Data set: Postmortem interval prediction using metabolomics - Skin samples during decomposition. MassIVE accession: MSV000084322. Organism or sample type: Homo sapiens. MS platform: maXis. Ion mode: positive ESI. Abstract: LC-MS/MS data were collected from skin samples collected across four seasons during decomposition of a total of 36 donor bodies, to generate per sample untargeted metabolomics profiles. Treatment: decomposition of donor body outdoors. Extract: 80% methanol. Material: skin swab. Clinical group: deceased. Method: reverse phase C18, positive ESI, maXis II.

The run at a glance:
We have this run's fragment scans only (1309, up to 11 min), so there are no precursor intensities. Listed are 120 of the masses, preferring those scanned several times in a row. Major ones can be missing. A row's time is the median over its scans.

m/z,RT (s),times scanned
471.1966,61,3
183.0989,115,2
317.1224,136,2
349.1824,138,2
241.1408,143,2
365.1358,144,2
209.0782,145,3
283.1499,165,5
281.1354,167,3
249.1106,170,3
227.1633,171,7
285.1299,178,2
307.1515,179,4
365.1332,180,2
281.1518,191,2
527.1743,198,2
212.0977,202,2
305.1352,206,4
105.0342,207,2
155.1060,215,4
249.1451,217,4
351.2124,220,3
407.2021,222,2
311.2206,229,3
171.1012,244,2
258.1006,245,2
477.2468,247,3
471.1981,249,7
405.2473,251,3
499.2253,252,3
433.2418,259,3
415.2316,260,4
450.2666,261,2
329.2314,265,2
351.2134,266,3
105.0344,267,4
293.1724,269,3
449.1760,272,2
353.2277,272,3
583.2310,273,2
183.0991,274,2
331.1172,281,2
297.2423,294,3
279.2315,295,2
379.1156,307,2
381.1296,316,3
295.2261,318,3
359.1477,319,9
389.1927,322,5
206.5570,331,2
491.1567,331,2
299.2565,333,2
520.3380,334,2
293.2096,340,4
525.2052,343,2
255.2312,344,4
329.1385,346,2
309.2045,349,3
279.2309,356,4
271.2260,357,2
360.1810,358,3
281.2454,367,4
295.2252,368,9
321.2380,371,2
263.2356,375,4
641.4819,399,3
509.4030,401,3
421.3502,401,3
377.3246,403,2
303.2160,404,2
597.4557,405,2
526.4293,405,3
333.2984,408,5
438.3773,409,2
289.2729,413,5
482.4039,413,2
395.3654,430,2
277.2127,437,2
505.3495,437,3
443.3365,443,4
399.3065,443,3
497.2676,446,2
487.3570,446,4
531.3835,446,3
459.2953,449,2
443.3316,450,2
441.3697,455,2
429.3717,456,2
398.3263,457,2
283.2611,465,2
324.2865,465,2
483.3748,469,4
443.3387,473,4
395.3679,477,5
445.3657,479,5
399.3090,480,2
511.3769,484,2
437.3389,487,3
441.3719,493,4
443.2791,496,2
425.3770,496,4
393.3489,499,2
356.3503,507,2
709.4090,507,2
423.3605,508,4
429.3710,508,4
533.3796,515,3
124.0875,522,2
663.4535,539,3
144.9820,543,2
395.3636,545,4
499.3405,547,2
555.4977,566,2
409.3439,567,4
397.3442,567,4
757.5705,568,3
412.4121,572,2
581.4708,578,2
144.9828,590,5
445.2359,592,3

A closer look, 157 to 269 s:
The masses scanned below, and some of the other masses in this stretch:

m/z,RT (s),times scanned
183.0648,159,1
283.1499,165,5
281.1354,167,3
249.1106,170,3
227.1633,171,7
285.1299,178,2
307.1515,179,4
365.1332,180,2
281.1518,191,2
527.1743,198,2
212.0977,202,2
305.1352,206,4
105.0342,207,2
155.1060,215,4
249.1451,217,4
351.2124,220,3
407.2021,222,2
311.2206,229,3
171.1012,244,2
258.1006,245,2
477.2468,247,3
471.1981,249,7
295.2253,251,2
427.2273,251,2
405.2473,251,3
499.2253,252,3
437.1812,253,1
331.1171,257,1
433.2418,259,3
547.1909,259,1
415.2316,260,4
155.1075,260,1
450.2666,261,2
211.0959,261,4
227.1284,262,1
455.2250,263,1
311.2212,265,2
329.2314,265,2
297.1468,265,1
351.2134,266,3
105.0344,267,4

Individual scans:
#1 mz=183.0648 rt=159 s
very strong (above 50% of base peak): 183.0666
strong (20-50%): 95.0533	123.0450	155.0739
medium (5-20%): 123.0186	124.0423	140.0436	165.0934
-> Putatively Syringaldehyde (C9H10O4, [M+H]+): COc1cc(C=O)cc(OC)c1O. (Benzenoids > Phenols).
Annotated peaks: 183.0666 = C9H11O4+ (precursor); 123.0450 = C7H7O2+ (loss of C2H4O2)

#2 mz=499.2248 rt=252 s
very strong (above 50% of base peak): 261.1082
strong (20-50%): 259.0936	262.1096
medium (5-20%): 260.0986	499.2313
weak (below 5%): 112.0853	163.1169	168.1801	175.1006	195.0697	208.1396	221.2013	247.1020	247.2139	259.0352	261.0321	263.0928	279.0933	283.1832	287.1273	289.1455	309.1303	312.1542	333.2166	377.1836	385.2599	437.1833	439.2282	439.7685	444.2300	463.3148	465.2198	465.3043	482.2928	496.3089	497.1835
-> Best ion formula, uncertain: C26H36NaO8+. This scan alone may not settle the call. (p = 0.77).
Annotated peaks: 499.2313 = C26H36NaO8+ (precursor); 261.1082 = C13H18NaO4+; 259.0936 = C13H16NaO4+

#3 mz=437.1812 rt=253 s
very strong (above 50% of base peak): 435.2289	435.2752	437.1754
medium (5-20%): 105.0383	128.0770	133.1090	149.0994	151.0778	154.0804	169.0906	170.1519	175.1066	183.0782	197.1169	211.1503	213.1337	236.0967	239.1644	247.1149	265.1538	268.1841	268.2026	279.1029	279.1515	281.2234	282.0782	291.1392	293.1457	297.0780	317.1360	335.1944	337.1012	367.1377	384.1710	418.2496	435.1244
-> Best ion formula, uncertain: C20H30NaO9+. This scan alone may not settle the call.

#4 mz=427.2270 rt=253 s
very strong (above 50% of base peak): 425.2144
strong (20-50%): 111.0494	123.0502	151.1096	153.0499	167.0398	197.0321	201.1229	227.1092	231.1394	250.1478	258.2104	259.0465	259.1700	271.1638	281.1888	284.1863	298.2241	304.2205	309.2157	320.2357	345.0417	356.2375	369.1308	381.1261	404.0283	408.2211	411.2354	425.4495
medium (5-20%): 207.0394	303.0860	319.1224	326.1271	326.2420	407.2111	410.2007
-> Best ion formula, uncertain: C20H36NaO8+. This ion alone may not settle the call.

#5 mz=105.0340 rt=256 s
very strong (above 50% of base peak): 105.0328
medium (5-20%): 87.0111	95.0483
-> Best ion formula, uncertain: C7H5O+. Possibly formed in the source.

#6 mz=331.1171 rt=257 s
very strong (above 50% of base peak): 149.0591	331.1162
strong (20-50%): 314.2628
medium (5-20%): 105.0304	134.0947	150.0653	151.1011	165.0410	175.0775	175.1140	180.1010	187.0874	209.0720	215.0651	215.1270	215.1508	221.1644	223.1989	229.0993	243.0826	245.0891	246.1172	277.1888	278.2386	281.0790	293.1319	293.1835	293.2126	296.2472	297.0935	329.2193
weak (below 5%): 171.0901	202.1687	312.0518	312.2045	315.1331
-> Best ion formula, uncertain: C18H19O6+. This scan alone may not settle the call. (p = 0.80).
Annotated peaks: 331.1162 = C18H19O6+ (precursor); 281.0790 = C17H13O4+; 165.0410 = C5H9O6+; 149.0591 = C9H9O2+

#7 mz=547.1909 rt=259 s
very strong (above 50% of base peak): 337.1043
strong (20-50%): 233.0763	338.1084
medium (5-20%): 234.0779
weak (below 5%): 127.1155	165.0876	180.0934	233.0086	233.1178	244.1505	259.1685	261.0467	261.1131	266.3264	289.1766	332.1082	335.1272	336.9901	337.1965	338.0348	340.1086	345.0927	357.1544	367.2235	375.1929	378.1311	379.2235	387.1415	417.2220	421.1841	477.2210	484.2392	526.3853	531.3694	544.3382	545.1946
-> Candidate ion formulas, none certain: C26H31N2O11+, score 0.08. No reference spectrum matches.

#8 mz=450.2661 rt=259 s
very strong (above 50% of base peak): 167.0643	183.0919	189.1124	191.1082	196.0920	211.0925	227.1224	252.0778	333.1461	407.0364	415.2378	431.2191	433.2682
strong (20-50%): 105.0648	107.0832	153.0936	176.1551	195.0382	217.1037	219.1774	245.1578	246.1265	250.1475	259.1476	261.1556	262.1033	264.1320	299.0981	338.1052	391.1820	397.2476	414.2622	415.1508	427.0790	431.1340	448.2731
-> Best ion formula, uncertain: C21H40NO9+. This scan alone may not settle the call.

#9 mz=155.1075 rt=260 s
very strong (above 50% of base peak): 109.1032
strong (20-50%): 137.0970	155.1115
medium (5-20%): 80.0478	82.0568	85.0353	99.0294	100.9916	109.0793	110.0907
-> Ion formula C9H15O2+; adduct and structure open. This scan alone may not settle the call.

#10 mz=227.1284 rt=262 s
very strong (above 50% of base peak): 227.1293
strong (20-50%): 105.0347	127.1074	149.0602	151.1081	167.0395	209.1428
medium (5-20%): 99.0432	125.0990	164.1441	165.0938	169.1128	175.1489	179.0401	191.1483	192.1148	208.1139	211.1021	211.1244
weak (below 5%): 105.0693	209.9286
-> Best ion formula, uncertain: C12H19O4+. This scan alone may not settle the call. Much of the strong signal is not assigned to this ion.

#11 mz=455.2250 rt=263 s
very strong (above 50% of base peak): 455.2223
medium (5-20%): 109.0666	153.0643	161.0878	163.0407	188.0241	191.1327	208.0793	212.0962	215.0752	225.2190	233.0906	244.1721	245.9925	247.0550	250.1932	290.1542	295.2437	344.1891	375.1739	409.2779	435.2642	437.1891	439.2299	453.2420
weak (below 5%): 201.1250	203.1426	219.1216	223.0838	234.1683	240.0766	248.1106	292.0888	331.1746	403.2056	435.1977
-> Best ion formula, uncertain: C21H36NaO9+. This ion alone may not settle the call.

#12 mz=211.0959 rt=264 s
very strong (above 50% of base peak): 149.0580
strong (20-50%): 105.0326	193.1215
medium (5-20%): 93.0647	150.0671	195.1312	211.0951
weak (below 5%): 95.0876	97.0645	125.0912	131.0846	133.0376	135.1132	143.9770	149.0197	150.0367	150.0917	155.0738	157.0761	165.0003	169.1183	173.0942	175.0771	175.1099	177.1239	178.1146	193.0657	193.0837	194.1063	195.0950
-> Ion formula C11H15O4+; adduct and structure open. This scan alone may not settle the call. Much of the strong signal is not assigned to this ion.

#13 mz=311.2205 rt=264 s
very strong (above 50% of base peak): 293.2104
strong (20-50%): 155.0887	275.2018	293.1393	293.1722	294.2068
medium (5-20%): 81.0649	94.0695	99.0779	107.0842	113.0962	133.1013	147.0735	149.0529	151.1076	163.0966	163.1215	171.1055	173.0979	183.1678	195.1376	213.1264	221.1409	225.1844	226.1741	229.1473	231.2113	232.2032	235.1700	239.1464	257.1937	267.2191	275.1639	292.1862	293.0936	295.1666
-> Neutral losses: H2O to 293.2104, 2 H2O to 275.2018. Candidate ion formulas, none certain: C18H31O4+, score 0.68. Under C18H31O4+: fragment formulas: 293.2104 C18H29O3+, 275.2018 C18H27O2+, 235.1700 C15H23O2+, 231.2113 C17H27+, 225.1844 C14H25O2+, 213.1264 C15H17O+, 195.1376 C12H19O2+, 163.0966 C7H15O4+, 133.1013 C10H13+, 113.0962 C7H13O+, 107.0842 C8H11+. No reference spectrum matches.

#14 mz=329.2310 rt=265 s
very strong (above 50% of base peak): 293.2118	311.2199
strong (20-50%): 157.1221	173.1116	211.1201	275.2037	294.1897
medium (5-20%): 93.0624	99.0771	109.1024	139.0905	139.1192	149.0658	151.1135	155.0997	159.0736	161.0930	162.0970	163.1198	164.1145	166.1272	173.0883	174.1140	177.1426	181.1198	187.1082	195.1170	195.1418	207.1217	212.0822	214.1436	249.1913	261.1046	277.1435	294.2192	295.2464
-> Best ion formula, uncertain: C18H33O5+. Much of the strong signal is not assigned to this ion.

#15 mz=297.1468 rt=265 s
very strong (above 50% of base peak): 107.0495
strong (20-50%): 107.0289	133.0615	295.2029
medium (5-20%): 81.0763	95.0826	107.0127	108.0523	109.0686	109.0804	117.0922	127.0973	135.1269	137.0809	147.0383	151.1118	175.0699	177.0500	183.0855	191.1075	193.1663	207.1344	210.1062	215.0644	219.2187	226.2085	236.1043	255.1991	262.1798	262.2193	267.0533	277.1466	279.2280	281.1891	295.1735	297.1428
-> Best ion formula, uncertain: C19H21O3+. This scan alone may not settle the call. Much of the strong signal is not assigned to this ion.

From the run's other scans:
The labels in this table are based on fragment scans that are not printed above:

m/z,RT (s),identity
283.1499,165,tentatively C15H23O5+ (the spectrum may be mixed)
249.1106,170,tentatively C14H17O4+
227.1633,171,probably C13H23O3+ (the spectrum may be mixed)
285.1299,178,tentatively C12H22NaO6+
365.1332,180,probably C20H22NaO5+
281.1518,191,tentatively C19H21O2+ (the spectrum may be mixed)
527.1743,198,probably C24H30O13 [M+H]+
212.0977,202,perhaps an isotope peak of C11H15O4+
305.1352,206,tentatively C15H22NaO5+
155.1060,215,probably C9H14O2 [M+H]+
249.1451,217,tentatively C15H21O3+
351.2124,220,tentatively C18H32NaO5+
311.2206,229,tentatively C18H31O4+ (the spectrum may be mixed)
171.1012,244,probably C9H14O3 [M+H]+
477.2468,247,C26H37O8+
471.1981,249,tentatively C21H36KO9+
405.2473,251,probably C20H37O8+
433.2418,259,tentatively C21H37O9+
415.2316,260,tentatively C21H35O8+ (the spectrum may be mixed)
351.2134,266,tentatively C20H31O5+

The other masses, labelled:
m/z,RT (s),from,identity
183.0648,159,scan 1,"putatively Syringaldehyde, C9H10O4 [M+H]+"
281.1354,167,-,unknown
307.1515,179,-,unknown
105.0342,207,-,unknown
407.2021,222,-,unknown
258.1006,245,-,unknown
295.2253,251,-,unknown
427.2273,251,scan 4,tentatively C20H36NaO8+
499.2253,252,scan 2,tentatively C26H36NaO8+
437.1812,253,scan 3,tentatively C20H30NaO9+
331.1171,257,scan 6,tentatively C18H19O6+
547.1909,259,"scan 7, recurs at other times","unknown (perhaps background, or a peak's tail)"
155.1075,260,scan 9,probably C9H15O2+
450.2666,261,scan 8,tentatively C21H40NO9+
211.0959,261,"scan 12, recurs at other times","probably C11H15O4+ (the spectrum may be mixed) (perhaps background, or a peak's tail)"
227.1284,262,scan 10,tentatively C12H19O4+ (the spectrum may be mixed)
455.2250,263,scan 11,tentatively C21H36NaO9+
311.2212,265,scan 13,unknown
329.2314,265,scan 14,tentatively C18H33O5+ (the spectrum may be mixed)
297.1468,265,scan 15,tentatively C19H21O3+ (the spectrum may be mixed)
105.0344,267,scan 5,tentatively C7H5O+